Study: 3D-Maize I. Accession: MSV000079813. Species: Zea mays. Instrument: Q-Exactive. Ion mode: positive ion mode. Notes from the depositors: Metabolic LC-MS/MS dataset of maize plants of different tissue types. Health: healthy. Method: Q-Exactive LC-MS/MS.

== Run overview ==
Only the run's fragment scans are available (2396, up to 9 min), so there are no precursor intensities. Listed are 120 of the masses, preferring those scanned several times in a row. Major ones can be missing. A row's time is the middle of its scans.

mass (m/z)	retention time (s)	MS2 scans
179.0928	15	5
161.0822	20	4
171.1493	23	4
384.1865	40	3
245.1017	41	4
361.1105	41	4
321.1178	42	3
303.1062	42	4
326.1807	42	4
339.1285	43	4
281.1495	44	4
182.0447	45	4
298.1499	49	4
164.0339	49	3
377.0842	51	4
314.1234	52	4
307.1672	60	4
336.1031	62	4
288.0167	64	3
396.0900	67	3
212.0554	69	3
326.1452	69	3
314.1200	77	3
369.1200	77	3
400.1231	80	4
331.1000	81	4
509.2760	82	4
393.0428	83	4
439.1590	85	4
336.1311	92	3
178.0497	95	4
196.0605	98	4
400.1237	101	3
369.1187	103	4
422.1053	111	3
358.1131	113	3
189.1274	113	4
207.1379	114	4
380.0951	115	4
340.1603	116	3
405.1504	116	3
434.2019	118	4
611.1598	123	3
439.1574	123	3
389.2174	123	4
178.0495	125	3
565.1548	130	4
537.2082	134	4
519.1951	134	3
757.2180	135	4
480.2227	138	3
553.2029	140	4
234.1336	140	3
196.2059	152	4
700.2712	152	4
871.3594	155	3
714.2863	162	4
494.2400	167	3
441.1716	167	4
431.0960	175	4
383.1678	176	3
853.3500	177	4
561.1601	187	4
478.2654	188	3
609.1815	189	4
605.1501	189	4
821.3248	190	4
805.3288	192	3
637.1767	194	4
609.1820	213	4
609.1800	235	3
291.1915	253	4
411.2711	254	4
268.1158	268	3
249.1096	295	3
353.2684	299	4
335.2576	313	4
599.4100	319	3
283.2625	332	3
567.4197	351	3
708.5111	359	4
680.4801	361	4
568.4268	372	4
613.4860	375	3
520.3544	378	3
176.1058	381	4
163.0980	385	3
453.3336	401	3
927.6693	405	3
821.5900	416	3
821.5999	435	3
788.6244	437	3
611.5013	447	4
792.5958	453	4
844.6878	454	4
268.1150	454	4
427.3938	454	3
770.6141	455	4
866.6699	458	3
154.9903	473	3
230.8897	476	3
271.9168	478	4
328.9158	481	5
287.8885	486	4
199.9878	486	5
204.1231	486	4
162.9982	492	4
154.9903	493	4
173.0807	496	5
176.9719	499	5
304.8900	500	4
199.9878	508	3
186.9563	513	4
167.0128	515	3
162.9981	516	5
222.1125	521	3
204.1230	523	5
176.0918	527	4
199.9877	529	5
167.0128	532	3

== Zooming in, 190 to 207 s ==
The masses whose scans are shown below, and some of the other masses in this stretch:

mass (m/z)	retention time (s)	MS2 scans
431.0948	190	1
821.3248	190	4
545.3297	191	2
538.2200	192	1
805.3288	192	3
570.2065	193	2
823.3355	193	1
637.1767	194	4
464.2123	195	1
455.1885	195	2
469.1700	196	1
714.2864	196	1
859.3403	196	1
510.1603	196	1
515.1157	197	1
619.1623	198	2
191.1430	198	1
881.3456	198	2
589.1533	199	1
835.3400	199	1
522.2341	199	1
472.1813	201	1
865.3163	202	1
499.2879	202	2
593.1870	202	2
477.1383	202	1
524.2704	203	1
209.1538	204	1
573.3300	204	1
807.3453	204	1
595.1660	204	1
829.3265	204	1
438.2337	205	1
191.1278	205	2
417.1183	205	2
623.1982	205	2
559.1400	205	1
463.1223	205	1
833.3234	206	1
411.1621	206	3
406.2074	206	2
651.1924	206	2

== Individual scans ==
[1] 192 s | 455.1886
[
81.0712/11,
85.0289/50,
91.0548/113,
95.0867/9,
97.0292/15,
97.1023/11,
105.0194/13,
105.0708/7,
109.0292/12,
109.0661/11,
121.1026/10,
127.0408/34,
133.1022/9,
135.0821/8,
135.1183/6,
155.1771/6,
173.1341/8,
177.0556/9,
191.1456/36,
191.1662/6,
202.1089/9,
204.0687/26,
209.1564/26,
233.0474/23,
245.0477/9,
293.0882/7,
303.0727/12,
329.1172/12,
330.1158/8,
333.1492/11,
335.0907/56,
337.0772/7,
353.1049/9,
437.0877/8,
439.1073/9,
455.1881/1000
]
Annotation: Ion formula probably C20H32NaO10+. This ion alone may not settle the call.

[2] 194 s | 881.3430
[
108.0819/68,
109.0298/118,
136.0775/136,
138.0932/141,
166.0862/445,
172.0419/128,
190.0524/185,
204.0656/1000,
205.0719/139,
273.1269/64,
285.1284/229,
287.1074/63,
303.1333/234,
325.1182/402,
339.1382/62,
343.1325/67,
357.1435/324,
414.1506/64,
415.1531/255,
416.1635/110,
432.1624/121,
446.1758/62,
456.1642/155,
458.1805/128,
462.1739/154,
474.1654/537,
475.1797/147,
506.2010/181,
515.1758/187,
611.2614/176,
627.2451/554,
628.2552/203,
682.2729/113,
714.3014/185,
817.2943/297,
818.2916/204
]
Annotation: Likely formula C43H52N4O16 ([M+H]+, ion C43H53N4O16+).
Peak formulas, by exact mass: 818.2916 C42H46N2O15+• | 817.2943 C41H45N4O14+ | 682.2729 C32H44NO15+ loss of C11H9N3O | 611.2614 C32H39N2O10+ | 474.1654 C26H24N3O6+ | 462.1739 C18H28N3O11+ | 357.1435 C19H21N2O5+ | 343.1325 C23H19O3+ | 339.1382 C24H19O2+ | 325.1182 C18H17N2O4+ | 303.1333 C16H19N2O4+ | 287.1074 C20H15O2+ | 204.0656 C11H10NO3+ | 166.0862 C9H12NO2+ | 108.0819 C7H10N+
Candidates for C43H52N4O16 [M+H]+, with the chance of each: COC(=O)C1C(=O)c2c([nH]c(Cc3[nH]c(C=O)c(C)c3CCOC3OC(COC(C)=O)C(O)C(O)C3O)c2C)C1c1[nH]c(C=C2NC(=O)C(C(O)CO)=C2C)c(C)c1CCC(=O)O (in silico) 12% | COC(=O)C1C(=O)c2c([nH]c(Cc3[nH]c(C=O)c(C)c3CCOC3OC(CO)C(O)C(O)C3O)c2C)C1c1[nH]c(C=C2NC(=O)C(C(CO)OC(C)=O)=C2C)c(C)c1CCC(=O)O (in silico) 8% | other 80%

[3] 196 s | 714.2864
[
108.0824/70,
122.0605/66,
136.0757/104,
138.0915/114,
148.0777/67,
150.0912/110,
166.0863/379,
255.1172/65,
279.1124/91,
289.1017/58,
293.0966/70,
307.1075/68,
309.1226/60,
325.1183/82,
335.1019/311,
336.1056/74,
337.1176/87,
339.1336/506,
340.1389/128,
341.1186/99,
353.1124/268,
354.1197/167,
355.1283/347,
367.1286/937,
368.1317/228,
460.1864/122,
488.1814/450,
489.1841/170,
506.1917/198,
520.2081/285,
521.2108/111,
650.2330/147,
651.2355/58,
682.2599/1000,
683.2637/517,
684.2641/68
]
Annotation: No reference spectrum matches. No formula scored well. Losses from the precursor: CH4O to 682.2599. Fragments with one fitting formula: 122.0605 C7H8NO+.

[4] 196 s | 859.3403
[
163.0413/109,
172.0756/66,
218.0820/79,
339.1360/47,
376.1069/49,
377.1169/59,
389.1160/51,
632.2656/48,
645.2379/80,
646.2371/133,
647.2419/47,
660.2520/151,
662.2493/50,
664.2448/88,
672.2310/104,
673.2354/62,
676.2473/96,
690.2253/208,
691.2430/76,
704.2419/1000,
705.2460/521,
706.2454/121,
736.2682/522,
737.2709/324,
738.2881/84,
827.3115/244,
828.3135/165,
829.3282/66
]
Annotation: Ion formula probably C42H52N4NaO14+.
Peak formulas, by exact mass: 829.3282 C41H50N4NaO13+ loss of CH2O | 827.3115 C41H48N4NaO13+ loss of CH4O | 736.2682 C35H43N3NaO13+ loss of C7H9NO | 705.2460 C40H37N2O10+ | 704.2419 C34H39N3NaO12+ loss of C8H13NO2 | 690.2253 C33H37N3NaO12+ loss of C9H15NO2 | 676.2473 C33H39N3NaO11+ loss of C9H13NO3 | 660.2520 C33H39N3NaO10+ loss of C9H13NO4 | 646.2371 C32H37N3NaO10+ | 645.2379 C28H38N4NaO12+ | 218.0820 C12H12NO3+ | 172.0756 C11H10NO+

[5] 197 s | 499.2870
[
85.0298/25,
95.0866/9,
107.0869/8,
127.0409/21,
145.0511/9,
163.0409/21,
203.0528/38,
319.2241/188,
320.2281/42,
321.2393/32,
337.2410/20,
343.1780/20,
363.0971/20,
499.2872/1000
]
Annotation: Ion formula probably C24H44NaO9+.
Peak formulas, by exact mass: 499.2872 C24H44NaO9+ (precursor) | 321.2393 C18H34NaO3+ loss of C6H10O6 | 319.2241 C18H32NaO3+ loss of C6H12O6 | 203.0528 C6H12NaO6+ | 95.0866 C7H11+

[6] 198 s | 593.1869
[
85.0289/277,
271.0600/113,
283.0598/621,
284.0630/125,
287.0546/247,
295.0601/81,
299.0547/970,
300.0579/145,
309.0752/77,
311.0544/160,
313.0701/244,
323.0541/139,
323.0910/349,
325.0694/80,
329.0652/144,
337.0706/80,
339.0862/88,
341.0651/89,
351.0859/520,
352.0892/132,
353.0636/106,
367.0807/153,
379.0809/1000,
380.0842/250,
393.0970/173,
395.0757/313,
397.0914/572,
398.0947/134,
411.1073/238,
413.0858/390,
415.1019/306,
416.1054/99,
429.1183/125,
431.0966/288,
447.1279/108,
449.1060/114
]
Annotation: Likely formula C28H32O14 ([M+H]+, ion C28H33O14+).
Peak formulas, by exact mass: 447.1279 C22H23O10+ loss of C6H10O4 | 431.0966 C21H19O10+ loss of C7H14O4 | 429.1183 C22H21O9+ loss of C6H12O5 | 415.1019 C21H19O9+ loss of C7H14O5 | 413.0858 C21H17O9+ loss of C7H16O5 | 411.1073 C22H19O8+ loss of C6H14O6 | 397.0914 C21H17O8+ loss of C7H16O6 | 367.0807 C20H15O7+ | 351.0859 C20H15O6+ | 341.0651 C18H13O7+ | 339.0862 C19H15O6+ | 337.0706 C19H13O6+ | 329.0652 C17H13O7+ | 323.0910 C19H15O5+ | 323.0541 C18H11O6+ | 313.0701 C17H13O6+ | 311.0544 C17H11O6+ | 309.0752 C18H13O5+ | 299.0547 C16H11O6+ | 295.0601 C17H11O5+ | 287.0546 C15H11O6+ | 283.0598 C16H11O5+ | 271.0600 C15H11O5+ | 85.0289 C4H5O2+

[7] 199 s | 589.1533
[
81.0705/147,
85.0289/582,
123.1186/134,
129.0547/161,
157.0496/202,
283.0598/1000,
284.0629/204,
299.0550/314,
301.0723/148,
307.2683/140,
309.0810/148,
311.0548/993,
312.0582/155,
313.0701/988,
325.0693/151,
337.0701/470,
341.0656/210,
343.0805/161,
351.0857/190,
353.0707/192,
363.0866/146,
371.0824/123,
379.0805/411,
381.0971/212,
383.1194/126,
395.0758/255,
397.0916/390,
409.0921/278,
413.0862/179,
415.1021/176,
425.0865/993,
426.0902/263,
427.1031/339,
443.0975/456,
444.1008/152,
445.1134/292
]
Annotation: Ion formula probably C28H29O14+.
Peak formulas, by exact mass: 445.1134 C22H21O10+ loss of C6H8O4 | 443.0975 C22H19O10+ loss of C6H10O4 | 427.1031 C22H19O9+ loss of C6H10O5 | 425.0865 C22H17O9+ loss of C6H12O5 | 415.1021 C21H19O9+ loss of C7H10O5 | 413.0862 C21H17O9+ loss of C7H12O5 | 409.0921 C22H17O8+ loss of C6H12O6 | 397.0916 C21H17O8+ loss of C7H12O6 | 395.0758 C21H15O8+ loss of C7H14O6 | 381.0971 C21H17O7+ | 379.0805 C21H15O7+ | 371.0824 C12H19O13+ | 363.0866 C21H15O6+ | 353.0707 C12H17O12+ | 351.0857 C20H15O6+ | 343.0805 C18H15O7+ | 341.0656 C18H13O7+ | 337.0701 C19H13O6+ | 313.0701 C17H13O6+ | 311.0548 C17H11O6+ | 309.0810 C11H17O10+ | 301.0723 C16H13O6+ | 299.0550 C16H11O6+ | 283.0598 C16H11O5+ | 157.0496 C7H9O4+ | 129.0547 C6H9O3+ | 85.0289 C4H5O2+ | 81.0705 C6H9+

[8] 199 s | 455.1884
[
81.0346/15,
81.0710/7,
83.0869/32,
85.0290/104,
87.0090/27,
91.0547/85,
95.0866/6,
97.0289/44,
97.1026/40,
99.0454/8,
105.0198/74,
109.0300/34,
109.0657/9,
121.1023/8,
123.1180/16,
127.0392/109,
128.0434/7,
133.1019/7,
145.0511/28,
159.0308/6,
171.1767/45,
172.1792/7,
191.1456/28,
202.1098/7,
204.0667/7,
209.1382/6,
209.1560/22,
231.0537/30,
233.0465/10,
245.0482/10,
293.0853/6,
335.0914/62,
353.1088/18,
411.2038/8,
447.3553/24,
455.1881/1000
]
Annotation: Ion formula probably C20H32NaO10+. This ion alone may not settle the call.

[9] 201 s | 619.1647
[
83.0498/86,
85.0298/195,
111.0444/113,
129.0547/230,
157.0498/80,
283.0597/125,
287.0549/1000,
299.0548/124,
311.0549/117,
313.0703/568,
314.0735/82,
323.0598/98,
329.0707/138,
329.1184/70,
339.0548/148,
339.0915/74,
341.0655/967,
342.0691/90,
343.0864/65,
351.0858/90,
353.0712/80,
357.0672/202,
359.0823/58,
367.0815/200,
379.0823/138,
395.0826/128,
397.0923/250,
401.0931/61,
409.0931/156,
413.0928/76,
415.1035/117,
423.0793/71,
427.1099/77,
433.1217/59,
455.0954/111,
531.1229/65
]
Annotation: Ion formula probably C29H31O15+.
Peak formulas, by exact mass: 427.1099 C15H23O14+ loss of C14H8O | 423.0793 C15H19O14+ loss of C14H12O | 415.1035 C21H19O9+ | 413.0928 C14H21O14+ | 409.0931 C22H17O8+ | 401.0931 C13H21O14+ | 397.0923 C21H17O8+ | 395.0826 C14H19O13+ | 379.0823 C21H15O7+ | 367.0815 C20H15O7+ | 359.0823 C11H19O13+ | 357.0672 C11H17O13+ | 353.0712 C12H17O12+ | 351.0858 C20H15O6+ | 343.0864 C11H19O12+ | 341.0655 C18H13O7+ | 339.0915 C12H19O11+ | 339.0548 C11H15O12+ | 329.1184 C22H17O3+ | 329.0707 C10H17O12+ | 313.0703 C17H13O6+ | 311.0549 C17H11O6+ | 299.0548 C16H11O6+ | 287.0549 C15H11O6+ | 283.0597 C16H11O5+ | 157.0498 C7H9O4+ | 129.0547 C6H9O3+ | 111.0444 C6H7O2+ | 83.0498 C5H7O+

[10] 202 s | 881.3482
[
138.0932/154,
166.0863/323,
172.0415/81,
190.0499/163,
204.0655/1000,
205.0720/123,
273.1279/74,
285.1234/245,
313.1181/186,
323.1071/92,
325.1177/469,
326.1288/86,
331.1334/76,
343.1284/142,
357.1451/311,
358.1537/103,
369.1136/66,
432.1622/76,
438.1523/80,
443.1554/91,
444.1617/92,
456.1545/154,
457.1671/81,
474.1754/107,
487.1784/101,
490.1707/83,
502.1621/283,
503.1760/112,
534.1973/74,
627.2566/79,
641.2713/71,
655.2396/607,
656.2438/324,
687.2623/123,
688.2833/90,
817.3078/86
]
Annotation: Ion formula probably C43H53N4O16+. This scan alone may not settle the call.
Peak formulas, by exact mass: 688.2833 C31H46NO16+ loss of C12H7N3 | 641.2713 C33H41N2O11+ | 627.2566 C32H39N2O11+ | 534.1973 C26H32NO11+ | 502.1621 C27H24N3O7+ | 490.1707 C24H28NO10+ | 438.1523 C19H24N3O9+ | 358.1537 C19H22N2O5+• | 357.1451 C19H21N2O5+ | 343.1284 C18H19N2O5+ | 331.1334 C22H19O3+ | 326.1288 C21H16N3O+ | 325.1177 C18H17N2O4+ | 323.1071 C23H15O2+ | 313.1181 C17H17N2O4+ | 285.1234 C16H17N2O3+ | 273.1279 C20H17O+ | 204.0655 C11H10NO3+ | 190.0499 C10H8NO3+ | 166.0863 C9H12NO2+
Candidates for C43H52N4O16 [M+H]+, with the chance of each: COC(=O)C1C(=O)c2c([nH]c(Cc3[nH]c(C=O)c(C)c3CCOC3OC(COC(C)=O)C(O)C(O)C3O)c2C)C1c1[nH]c(C=C2NC(=O)C(C(O)CO)=C2C)c(C)c1CCC(=O)O (in silico) 6% | COC(=O)C1C(=O)c2c([nH]c(Cc3[nH]c(C=O)c(C)c3CCOC3OC(CO)C(O)C(O)C3O)c2C)C1c1[nH]c(C=C2NC(=O)C(C(CO)OC(C)=O)=C2C)c(C)c1CCC(=O)O (in silico) 4% | other 90%

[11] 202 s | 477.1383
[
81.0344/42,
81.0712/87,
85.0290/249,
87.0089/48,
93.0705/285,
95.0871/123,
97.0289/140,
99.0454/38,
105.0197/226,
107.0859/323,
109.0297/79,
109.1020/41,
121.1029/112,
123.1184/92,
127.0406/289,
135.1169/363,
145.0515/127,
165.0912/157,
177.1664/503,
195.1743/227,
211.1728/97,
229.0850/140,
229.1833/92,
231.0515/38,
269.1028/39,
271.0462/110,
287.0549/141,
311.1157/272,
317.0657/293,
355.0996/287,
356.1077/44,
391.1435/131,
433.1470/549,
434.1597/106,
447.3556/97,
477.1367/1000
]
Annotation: Likely formula C21H26O11 ([M+Na]+, ion C21H26NaO11+). This scan alone may not settle the call.
Peak formulas, by exact mass: 477.1367 C21H26NaO11+ (precursor) | 433.1470 C20H26NaO9+ loss of CO2 | 355.0996 C14H20NaO9+ loss of C7H6O2 | 317.0657 C16H13O7+ | 287.0549 C15H11O6+ | 271.0462 C11H11O8+ | 269.1028 C13H17O6+ | 231.0515 C9H11O7+ | 229.0850 C12H14NaO3+ | 195.1743 C13H23O+ | 165.0912 C10H13O2+ | 135.1169 C10H15+ | 109.1020 C8H13+ | 107.0859 C8H11+ | 97.0289 C5H5O2+ | 93.0705 C7H9+ | 85.0290 C4H5O2+ | 81.0344 C5H5O+

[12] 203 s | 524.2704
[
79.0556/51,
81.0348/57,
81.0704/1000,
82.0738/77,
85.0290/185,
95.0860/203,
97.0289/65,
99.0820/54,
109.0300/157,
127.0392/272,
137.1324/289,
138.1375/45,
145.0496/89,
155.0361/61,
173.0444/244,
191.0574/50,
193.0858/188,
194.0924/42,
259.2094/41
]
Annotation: Likely formula C23H38O12 ([M+NH4]+, ion C23H42NO12+).
Peak formulas, by exact mass: 193.0858 C11H13O3+ | 173.0444 C7H9O5+ | 145.0496 C6H9O4+ | 137.1324 C10H17+ | 127.0392 C6H7O3+ | 97.0289 C5H5O2+ | 95.0860 C7H11+ | 85.0290 C4H5O2+ | 81.0704 C6H9+

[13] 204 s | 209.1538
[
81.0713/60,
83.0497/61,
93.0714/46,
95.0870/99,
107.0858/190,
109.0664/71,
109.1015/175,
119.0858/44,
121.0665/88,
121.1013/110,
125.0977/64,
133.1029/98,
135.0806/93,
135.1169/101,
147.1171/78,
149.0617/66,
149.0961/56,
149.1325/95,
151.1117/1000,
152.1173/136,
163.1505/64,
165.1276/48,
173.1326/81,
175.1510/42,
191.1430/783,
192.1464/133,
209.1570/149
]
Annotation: Likely formula C13H20O2 ([M+H]+, ion C13H21O2+).
Peak formulas, by exact mass: 191.1430 C13H19O+ loss of H2O | 173.1326 C13H17+ loss of 2 H2O | 165.1276 C11H17O+ loss of C2H4O | 151.1117 C10H15O+ loss of C3H6O | 149.1325 C11H17+ loss of C2H4O2 | 149.0961 C10H13O+ loss of C3H8O | 147.1171 C11H15+ loss of C2H6O2 | 135.1169 C10H15+ loss of C3H6O2 | 135.0806 C9H11O+ loss of C4H10O | 121.1013 C9H13+ loss of C4H8O2 | 119.0858 C9H11+ loss of C4H10O2 | 109.1015 C8H13+ loss of C5H8O2 | 107.0858 C8H11+ loss of C5H10O2 | 83.0497 C5H7O+ loss of C8H14O
Candidates for C13H20O2 [M+H]+, with the chance of each: CC(=O)C=CC12OC1(C)CCCC2(C)C 11% | 3,3,5-trimethyl-4-[(E)-3-oxobut-1-enyl]cyclohexan-1-one, CC(=O)C=CC1C(C)CC(=O)CC1(C)C 6% | other 83%

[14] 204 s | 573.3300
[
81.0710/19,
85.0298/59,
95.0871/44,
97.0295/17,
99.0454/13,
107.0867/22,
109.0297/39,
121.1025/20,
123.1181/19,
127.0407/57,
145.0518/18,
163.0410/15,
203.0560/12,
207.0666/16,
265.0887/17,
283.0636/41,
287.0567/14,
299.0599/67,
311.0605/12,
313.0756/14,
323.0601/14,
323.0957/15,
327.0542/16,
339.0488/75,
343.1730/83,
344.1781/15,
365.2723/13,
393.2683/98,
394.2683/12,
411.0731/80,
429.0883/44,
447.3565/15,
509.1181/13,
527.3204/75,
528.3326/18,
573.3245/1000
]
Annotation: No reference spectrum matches. No formula scored well. Losses from the precursor: C6H12O6 to 393.2683.

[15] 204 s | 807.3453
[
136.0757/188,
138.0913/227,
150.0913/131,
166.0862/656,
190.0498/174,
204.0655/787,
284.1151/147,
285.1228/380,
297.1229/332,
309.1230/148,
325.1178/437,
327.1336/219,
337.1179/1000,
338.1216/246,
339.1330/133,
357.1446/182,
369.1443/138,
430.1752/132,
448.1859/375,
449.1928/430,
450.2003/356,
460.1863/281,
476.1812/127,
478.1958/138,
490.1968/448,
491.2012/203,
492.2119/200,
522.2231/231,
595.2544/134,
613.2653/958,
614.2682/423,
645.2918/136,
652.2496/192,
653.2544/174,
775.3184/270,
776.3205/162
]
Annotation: Likely formula C41H50N4O13 ([M+H]+, ion C41H51N4O13+). Class: Tetrapyrroles and derivatives.
Peak formulas, by exact mass: 775.3184 C40H47N4O12+ loss of CH4O | 652.2496 C33H38N3O11+ loss of C8H13NO2 | 522.2231 C28H32N3O7+ | 490.1968 C27H28N3O6+ | 476.1812 C26H26N3O6+ | 460.1863 C26H26N3O5+ | 450.2003 C22H30N2O8+• | 449.1928 C22H29N2O8+ | 448.1859 C25H26N3O5+ | 430.1752 C25H24N3O4+ | 369.1443 C20H21N2O5+ | 357.1446 C19H21N2O5+ | 339.1330 C19H19N2O4+ | 337.1179 C19H17N2O4+ | 327.1336 C18H19N2O4+ | 325.1178 C18H17N2O4+ | 309.1230 C18H17N2O3+ | 297.1229 C17H17N2O3+ | 285.1228 C16H17N2O3+ | 284.1151 C16H16N2O3+• | 204.0655 C11H10NO3+ | 190.0498 C10H8NO3+ | 166.0862 C9H12NO2+ | 150.0913 C9H12NO+ | 138.0913 C8H12NO+ | 136.0757 C8H10NO+
Candidates for C41H50N4O13 [M+H]+, with the chance of each: C=CC1=C(C)C(Cc2[nH]c(C3c4[nH]c(Cc5[nH]c(C=O)c(C)c5CCOC5OC(CO)C(O)C(O)C5O)c(C)c4C(=O)C3C(=O)OC)c(CCC(=O)O)c2C)NC1=O 47% | other 53%

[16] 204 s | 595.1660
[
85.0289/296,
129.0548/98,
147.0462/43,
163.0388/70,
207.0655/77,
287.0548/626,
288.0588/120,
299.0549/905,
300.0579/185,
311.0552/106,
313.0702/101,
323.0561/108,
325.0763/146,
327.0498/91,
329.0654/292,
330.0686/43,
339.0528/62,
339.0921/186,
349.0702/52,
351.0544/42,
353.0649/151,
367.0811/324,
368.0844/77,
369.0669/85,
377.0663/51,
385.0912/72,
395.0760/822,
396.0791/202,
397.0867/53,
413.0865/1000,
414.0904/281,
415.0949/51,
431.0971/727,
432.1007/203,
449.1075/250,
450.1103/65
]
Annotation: The ion is C27H31O15+.
Peak formulas, by exact mass: 449.1075 C21H21O11+ loss of C6H10O4 | 431.0971 C21H19O10+ loss of C6H12O5 | 413.0865 C21H17O9+ loss of C6H14O6 | 385.0912 C20H17O8+ | 369.0669 C12H17O13+ | 367.0811 C20H15O7+ | 353.0649 C19H13O7+ | 339.0921 C12H19O11+ | 329.0654 C17H13O7+ | 327.0498 C17H11O7+ | 325.0763 C11H17O11+ | 323.0561 C18H11O6+ | 313.0702 C17H13O6+ | 311.0552 C17H11O6+ | 299.0549 C16H11O6+ | 287.0548 C15H11O6+ | 207.0655 C11H11O4+ | 163.0388 C9H7O3+ | 129.0548 C6H9O3+ | 85.0289 C4H5O2+

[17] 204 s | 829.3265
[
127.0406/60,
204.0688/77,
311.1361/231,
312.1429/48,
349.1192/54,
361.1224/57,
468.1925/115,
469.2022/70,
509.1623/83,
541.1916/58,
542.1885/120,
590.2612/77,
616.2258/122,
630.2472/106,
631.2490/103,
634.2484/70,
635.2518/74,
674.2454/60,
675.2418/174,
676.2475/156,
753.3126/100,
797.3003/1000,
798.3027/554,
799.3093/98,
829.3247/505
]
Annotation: Elutes with scan 15, and together they fit one molecule, C41H50N4O13, as [M+H]+ there and [M+Na]+ here. The ion is then C41H50N4NaO13+.
Peak formulas, by exact mass: 829.3247 C41H50N4NaO13+ (precursor) | 797.3003 C40H46N4NaO12+ loss of CH4O | 676.2475 C33H39N3NaO11+ loss of C8H11NO2 | 616.2258 C31H35N3NaO9+ | 312.1429 C13H23NNaO6+

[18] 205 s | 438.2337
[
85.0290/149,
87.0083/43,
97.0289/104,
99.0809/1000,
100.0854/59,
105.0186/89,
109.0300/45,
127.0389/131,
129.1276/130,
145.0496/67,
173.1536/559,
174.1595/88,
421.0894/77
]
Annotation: Likely formula C19H32O10 ([M+NH4]+, ion C19H36NO10+).
Peak formulas, by exact mass: 173.1536 C10H21O2+ | 145.0496 C6H9O4+ | 129.1276 C8H17O+ | 127.0389 C6H7O3+ | 105.0186 C3H5O4+ | 99.0809 C6H11O+ | 97.0289 C5H5O2+ | 87.0083 C3H3O3+ | 85.0290 C4H5O2+

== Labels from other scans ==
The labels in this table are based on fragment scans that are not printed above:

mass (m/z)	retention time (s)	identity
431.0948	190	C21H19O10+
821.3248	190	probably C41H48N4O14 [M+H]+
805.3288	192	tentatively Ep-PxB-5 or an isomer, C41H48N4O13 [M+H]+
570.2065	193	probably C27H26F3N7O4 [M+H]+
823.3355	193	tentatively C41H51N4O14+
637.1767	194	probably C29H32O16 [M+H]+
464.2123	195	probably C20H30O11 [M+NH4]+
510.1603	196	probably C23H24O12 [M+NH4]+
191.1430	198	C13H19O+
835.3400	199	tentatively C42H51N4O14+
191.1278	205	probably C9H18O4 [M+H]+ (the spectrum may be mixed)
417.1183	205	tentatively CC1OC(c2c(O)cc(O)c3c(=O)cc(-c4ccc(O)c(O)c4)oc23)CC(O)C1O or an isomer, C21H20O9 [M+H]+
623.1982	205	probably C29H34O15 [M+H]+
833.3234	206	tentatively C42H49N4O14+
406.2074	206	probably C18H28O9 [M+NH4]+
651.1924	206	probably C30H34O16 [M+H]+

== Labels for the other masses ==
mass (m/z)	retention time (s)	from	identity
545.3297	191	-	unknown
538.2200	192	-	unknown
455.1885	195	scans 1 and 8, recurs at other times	tentatively C20H32NaO10+ (perhaps background, or a peak's tail)
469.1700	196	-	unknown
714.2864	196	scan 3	unknown
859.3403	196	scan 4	tentatively C42H52N4NaO14+
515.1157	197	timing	probably [M+Na]+ of the molecule that gives 510.1603 (C23H24O12)
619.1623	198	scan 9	tentatively C29H31O15+
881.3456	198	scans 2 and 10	probably C43H52N4O16 [M+H]+
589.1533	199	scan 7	tentatively C28H29O14+
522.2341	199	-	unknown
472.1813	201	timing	probably [M+NH4]+ of the molecule that gives 477.1383 (C21H26O11)
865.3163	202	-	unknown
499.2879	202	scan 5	tentatively C24H44NaO9+
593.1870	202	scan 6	probably C28H32O14 [M+H]+
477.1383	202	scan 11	probably C21H26O11 [M+Na]+
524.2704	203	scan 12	probably C23H38O12 [M+NH4]+
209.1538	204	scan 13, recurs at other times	probably C13H20O2 [M+H]+ (perhaps background, or a peak's tail)
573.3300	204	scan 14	unknown
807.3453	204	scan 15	probably C41H50N4O13 [M+H]+
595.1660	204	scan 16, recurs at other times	C27H31O15+ (perhaps background, or a peak's tail)
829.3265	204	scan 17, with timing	probably [M+Na]+ of the molecule that gives 807.3453 (C41H50N4O13)
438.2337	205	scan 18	probably C19H32O10 [M+NH4]+
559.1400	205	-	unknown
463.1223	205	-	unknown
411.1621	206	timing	probably [M+Na]+ of the molecule that gives 406.2074 (C18H28O9)

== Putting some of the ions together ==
- At 196 s, 2 masses probably come from one molecule, C23H24O12: 510.1603 [M+NH4]+ and 515.1157 [M+Na]+.
- At 202 s, 2 masses probably come from one molecule, C21H26O11: 477.1383 [M+Na]+ and 472.1813 [M+NH4]+.
- At 204 s, 2 masses probably come from one molecule, C41H50N4O13: 807.3453 [M+H]+ and 829.3265 [M+Na]+.
- At 206 s, 2 masses probably come from one molecule, C18H28O9: 406.2074 [M+NH4]+ and 411.1621 [M+Na]+.